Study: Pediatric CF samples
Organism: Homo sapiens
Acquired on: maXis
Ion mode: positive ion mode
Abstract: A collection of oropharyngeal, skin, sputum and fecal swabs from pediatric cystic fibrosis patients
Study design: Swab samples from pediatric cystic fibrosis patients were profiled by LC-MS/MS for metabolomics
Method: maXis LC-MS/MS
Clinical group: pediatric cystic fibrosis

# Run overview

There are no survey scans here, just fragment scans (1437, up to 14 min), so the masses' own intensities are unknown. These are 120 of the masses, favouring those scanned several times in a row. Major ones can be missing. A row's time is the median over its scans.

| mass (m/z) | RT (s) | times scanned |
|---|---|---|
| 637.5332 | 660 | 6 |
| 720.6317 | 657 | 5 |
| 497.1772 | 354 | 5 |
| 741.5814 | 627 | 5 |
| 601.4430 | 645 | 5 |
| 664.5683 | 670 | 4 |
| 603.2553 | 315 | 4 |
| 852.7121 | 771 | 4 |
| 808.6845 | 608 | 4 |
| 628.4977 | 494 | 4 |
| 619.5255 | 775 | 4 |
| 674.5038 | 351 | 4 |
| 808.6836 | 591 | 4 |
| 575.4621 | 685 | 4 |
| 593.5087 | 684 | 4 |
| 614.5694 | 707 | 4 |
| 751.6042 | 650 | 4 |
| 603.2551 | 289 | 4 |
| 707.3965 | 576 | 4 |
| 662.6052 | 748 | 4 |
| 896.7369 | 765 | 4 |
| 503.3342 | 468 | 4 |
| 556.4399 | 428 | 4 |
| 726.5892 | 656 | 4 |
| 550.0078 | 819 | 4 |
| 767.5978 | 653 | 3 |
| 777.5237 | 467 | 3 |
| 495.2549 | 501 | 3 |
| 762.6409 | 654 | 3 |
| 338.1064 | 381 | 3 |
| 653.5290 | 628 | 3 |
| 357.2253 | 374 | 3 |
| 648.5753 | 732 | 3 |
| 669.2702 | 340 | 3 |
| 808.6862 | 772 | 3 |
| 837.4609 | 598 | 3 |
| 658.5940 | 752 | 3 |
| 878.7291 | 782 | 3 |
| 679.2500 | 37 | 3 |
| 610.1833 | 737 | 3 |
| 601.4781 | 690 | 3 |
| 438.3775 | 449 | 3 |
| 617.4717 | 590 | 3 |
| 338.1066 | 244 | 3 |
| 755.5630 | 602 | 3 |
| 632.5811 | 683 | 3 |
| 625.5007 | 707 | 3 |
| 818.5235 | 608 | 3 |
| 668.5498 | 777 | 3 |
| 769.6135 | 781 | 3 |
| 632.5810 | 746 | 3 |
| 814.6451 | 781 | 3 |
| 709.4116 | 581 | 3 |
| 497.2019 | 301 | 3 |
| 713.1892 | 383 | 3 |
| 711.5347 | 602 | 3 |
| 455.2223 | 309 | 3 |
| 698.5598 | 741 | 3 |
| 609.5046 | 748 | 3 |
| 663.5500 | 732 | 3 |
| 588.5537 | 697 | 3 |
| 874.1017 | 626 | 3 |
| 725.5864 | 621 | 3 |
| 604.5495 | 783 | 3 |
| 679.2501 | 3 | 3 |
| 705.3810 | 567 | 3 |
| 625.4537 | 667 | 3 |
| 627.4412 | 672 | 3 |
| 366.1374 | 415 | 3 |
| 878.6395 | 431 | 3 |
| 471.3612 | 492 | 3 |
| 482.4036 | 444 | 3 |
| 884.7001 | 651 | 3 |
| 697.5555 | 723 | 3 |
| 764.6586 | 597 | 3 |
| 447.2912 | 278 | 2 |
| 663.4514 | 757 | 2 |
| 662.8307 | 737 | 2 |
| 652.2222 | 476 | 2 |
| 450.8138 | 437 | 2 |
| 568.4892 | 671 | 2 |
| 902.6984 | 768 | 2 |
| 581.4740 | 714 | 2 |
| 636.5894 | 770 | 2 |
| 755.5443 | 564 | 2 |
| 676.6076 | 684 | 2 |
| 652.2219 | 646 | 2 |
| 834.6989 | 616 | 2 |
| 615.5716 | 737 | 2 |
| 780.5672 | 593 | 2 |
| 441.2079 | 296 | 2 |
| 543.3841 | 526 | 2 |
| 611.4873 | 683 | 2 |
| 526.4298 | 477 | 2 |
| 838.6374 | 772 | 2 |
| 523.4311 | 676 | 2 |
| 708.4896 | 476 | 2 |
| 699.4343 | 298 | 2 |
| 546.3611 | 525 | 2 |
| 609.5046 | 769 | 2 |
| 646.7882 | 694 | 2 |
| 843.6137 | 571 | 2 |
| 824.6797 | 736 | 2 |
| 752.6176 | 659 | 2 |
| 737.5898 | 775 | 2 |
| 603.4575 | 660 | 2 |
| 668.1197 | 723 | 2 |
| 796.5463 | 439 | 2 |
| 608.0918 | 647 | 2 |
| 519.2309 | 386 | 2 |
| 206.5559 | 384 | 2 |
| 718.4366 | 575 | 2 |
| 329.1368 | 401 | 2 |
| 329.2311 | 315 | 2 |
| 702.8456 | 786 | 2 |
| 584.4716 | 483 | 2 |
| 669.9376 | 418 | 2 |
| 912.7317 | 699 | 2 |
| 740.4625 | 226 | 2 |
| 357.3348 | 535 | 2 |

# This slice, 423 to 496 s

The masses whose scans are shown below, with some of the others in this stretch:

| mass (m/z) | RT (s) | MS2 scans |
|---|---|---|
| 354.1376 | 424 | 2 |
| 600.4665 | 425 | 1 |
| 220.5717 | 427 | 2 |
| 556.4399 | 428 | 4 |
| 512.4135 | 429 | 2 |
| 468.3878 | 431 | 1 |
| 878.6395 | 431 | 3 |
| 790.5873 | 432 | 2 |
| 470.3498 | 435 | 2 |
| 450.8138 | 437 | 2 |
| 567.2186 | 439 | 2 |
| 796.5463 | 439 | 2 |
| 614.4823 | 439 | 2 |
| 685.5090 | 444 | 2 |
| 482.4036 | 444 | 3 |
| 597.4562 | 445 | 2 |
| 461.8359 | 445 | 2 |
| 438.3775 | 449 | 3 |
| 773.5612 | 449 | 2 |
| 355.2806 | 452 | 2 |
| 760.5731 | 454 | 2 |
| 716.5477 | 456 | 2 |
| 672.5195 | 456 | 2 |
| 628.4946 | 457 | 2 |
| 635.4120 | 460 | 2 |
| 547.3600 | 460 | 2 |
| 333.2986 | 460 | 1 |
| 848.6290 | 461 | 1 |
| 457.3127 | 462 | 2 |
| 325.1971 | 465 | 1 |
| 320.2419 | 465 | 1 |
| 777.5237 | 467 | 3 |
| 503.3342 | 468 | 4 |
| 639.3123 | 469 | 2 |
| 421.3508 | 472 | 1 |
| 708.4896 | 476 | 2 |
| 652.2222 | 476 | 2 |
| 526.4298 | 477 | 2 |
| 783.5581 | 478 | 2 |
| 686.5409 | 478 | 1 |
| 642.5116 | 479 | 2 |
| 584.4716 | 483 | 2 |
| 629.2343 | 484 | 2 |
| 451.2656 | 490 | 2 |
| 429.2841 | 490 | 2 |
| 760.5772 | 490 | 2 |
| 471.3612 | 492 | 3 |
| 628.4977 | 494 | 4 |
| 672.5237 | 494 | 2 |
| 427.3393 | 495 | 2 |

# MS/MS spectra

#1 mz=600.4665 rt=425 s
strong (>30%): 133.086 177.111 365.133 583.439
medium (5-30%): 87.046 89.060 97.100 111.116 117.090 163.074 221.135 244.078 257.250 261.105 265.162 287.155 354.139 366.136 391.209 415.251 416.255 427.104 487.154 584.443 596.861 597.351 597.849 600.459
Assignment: [M+NH4]+ of C30H62O10; a weak lead is Polidocanol, CCCCCCCCCCCCOCCOCCOCCOCCOCCOCCOCCOCCOCCO or something close to it. Likely class: Organooxygen compounds.
Peak formulas, by exact mass: 89.060: C4H9O2+; 111.116: C8H15+; 117.090: C6H13O2+; 133.086: C6H13O3+; 163.074: C10H11O2+; 177.111: C8H17O4+; 415.251: C18H39O10+; 583.439: C30H63O10+ (NH3 lost)

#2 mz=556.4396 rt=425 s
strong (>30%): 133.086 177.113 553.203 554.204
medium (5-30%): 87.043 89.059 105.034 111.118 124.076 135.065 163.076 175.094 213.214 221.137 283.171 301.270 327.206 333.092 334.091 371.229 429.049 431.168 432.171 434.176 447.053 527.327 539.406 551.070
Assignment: Ion C28H62NO9+, likely [M+NH4]+ of C28H58O9; structure open. Some main peaks are unassigned, so the spectrum may be mixed.

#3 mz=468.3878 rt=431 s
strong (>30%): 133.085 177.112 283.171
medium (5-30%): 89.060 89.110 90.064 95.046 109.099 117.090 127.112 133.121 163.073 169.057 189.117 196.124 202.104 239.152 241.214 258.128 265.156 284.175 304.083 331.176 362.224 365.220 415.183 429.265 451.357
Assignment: Ion C24H54NO7+, likely [M+NH4]+ of C24H50O7; structure open. Likely class: Organooxygen compounds.
Peak formulas, by exact mass: 133.121: C7H17O2+; 241.214: C15H29O2+
Possible structures for C24H50O7 [M+NH4]+ (probability): Hexaethylene glycol monododecyl ether, CCCCCCCCCCCCOCCOCCOCCOCCOCCOCCO (0.38); CC(C)CC(C)CC(CC(C)C)OCCOCCOCCOCCOCCOCCO (0.04); CC(C)CC(C)CC(OCCOCCOCCOCCOCCOCCO)C(C)(C)C (0.04); other (0.54)

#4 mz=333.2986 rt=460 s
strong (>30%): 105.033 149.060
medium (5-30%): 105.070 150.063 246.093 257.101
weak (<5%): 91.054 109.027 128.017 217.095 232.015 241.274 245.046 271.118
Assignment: Ion formula probably C19H41O4+. This scan alone may not settle the call.

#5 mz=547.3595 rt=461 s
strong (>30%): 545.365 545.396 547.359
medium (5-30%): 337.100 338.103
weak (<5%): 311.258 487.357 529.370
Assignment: Ion formula probably C27H56KO8+. This ion alone may not settle the call. Some main peaks are unassigned, so the spectrum may be mixed.

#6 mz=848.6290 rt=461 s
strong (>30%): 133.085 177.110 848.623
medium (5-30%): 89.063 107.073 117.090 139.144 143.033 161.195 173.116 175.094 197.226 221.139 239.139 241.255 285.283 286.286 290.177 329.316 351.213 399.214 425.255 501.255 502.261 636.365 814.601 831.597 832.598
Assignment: Ion formula probably C42H90NO15+.

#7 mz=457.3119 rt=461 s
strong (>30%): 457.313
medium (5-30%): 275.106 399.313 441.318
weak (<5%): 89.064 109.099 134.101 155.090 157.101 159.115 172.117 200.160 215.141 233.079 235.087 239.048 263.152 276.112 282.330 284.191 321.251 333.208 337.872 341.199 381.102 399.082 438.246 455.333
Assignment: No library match. Formula: undetermined. Fragments with one fitting formula: 157.101 C12H13+.

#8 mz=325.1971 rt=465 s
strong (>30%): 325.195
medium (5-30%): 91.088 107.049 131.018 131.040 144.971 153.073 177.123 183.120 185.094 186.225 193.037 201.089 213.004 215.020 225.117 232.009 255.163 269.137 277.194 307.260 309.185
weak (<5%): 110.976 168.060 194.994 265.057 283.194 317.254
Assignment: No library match. Formula: undetermined. Losses from the precursor: CH4S to 277.194. Fragments with one fitting formula: 107.049 C7H7O+.

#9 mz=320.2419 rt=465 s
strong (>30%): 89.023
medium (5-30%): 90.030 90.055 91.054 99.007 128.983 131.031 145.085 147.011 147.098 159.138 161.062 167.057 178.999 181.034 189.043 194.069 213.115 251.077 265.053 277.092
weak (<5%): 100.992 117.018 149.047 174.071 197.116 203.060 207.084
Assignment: Ion formula probably C16H34NO5+.
Peak formulas, by exact mass: 89.023: C3H5O3+; 90.055: C3H8NO2+; 91.054: C7H7+; 99.007: C4H3O3+; 117.018: C4H5O4+; 145.085: C7H13O3+; 159.138: C9H19O2+

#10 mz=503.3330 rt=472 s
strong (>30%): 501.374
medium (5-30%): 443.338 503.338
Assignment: Ion formula probably C25H52KO7+. This ion alone may not settle the call. Some main peaks are unassigned, so the spectrum may be mixed.

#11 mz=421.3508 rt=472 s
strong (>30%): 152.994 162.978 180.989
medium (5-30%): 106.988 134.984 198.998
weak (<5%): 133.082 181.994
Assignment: Ion formula probably C23H49O6+. This ion alone may not settle the call. Some main peaks are unassigned, so the spectrum may be mixed.

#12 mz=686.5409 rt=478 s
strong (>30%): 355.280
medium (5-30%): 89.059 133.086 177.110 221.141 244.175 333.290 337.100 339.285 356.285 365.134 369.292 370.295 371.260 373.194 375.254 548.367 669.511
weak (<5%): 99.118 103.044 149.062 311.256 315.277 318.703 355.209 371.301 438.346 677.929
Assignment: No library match. Formula: undetermined. Fragments with one fitting formula: 133.086 C6H13O3+, 89.059 C4H9O2+.

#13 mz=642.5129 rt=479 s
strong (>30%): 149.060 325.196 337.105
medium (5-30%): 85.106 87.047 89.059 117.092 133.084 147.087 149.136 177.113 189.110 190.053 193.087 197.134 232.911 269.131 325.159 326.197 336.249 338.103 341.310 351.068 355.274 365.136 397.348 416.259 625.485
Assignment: Ion formula probably C33H72NO10+.

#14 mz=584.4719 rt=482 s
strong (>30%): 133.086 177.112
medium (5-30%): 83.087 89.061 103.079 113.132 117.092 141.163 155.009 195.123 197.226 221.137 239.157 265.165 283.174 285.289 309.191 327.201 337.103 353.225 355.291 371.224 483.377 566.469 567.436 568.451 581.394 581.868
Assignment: [M+NH4]+ of C30H62O9; a weak lead is CCCCCCCCCCCCCCOCCOCCOCCOCCOCCOCCOCCOCCO or something close to it. Likely class: Organooxygen compounds.
Peak formulas, by exact mass: 113.132: C8H17+; 133.086: C6H13O3+; 141.163: C10H21+; 177.112: C8H17O4+; 195.123: C8H19O5+; 197.226: C14H29+; 221.137: C10H21O5+; 265.165: C12H25O6+; 283.174: C12H27O7+; 309.191: C14H29O7+; 327.201: C14H31O8+

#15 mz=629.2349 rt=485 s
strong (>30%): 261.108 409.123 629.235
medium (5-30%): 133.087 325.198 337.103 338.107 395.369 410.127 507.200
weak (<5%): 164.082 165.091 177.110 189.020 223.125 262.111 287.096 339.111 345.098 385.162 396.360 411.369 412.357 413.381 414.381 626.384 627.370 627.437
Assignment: Ion formula probably C34H38NaO10+.
Peak formulas, by exact mass: 165.091: C10H13O2+; 261.108: C13H18NaO4+; 287.096: C9H19O10+; 337.103: C18H18NaO5+; 409.123: C21H22NaO7+; 629.235: precursor

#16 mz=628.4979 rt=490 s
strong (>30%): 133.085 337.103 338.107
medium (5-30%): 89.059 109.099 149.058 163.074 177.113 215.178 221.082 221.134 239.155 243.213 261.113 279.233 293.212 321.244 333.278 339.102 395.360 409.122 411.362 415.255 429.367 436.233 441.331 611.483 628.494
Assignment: Ion formula C32H70NO10+; adduct and structure open. This scan alone may not settle the call.

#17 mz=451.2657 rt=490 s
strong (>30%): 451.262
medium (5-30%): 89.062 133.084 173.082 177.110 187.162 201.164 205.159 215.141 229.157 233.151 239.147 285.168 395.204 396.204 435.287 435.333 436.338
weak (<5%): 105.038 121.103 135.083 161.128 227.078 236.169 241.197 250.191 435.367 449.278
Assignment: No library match. Formula: undetermined. Losses from the precursor: C4H8 to 395.204. Fragments with one fitting formula: 161.128 C7H17N2O2+.

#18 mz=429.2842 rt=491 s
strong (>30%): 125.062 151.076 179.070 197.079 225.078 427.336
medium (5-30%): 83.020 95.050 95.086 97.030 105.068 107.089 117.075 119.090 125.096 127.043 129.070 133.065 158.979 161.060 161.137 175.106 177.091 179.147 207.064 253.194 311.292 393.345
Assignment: Ion formula probably C23H41O7+. This scan alone may not settle the call.

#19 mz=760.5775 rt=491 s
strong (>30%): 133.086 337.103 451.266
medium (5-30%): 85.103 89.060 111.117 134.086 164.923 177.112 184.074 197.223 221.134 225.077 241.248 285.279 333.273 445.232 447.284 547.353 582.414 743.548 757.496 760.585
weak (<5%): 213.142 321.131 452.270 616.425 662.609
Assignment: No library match. Formula: undetermined. Fragments with one fitting formula: 133.086 C6H13O3+, 111.117 C8H15+.

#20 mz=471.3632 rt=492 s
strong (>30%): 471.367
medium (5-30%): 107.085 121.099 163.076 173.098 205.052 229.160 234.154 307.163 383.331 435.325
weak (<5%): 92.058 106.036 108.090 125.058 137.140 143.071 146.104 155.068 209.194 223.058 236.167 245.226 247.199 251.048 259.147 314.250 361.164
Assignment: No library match. Formula: undetermined. Fragments with one fitting formula: 107.085 C8H11+.

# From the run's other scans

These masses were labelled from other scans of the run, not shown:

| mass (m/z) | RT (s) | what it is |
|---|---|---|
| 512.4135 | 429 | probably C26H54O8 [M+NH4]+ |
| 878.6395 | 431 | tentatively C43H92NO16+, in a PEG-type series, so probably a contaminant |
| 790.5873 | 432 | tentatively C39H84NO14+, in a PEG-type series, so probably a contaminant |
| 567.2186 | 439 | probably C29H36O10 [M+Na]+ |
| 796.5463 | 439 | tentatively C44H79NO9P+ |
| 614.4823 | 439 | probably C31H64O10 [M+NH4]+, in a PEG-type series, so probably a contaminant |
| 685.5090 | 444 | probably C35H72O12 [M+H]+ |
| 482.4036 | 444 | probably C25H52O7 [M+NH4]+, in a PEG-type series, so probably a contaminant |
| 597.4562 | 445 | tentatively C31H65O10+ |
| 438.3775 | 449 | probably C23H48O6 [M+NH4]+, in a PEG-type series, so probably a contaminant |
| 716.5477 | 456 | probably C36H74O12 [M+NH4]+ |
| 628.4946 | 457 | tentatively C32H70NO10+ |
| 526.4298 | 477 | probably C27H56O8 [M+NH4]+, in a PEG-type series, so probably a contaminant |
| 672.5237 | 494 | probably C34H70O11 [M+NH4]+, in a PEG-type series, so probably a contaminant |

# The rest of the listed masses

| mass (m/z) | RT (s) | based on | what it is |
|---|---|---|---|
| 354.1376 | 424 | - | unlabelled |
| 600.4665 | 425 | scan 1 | tentatively Polidocanol or an isomer, C30H62O10 [M+NH4]+, usually a lab contaminant |
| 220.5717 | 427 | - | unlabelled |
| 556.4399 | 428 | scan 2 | probably C28H58O9 [M+NH4]+ (the spectrum may be mixed) |
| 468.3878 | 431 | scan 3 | probably C24H50O7 [M+NH4]+ |
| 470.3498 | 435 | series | likely an ethoxylated polymer, in a series with steps of C2H4O |
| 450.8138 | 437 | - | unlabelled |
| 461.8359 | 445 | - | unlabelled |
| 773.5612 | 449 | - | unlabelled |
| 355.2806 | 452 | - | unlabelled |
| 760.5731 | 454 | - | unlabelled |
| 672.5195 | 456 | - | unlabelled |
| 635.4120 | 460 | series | likely an ethoxylated polymer, in a series with steps of C2H4O |
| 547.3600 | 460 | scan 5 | tentatively C27H56KO8+ (the spectrum may be mixed), in a PEG-type series, so probably a contaminant |
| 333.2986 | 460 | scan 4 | tentatively C19H41O4+ |
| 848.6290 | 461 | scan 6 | tentatively C42H90NO15+, in a PEG-type series, so probably a contaminant |
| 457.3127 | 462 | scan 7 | unlabelled |
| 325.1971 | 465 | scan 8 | unlabelled |
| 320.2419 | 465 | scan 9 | tentatively C16H34NO5+ |
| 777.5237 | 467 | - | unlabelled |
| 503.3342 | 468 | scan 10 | tentatively C25H52KO7+ (the spectrum may be mixed), in a PEG-type series, so probably a contaminant |
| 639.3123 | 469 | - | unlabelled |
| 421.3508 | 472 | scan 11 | tentatively C23H49O6+ (the spectrum may be mixed) |
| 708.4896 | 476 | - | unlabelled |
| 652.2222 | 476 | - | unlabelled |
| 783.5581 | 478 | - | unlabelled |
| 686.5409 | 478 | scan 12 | unlabelled |
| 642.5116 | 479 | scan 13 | tentatively C33H72NO10+ |
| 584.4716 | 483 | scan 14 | tentatively CCCCCCCCCCCCCCOCCOCCOCCOCCOCCOCCOCCOCCO or an isomer, C30H62O9 [M+NH4]+, usually a lab contaminant |
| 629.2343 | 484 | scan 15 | tentatively C34H38NaO10+ |
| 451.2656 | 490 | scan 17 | unlabelled |
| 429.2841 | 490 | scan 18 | tentatively C23H41O7+ |
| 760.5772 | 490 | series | likely an ethoxylated polymer, in a series with steps of C2H4O |
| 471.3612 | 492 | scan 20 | unlabelled |
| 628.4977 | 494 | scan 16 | probably C32H70NO10+, in a PEG-type series, so probably a contaminant |
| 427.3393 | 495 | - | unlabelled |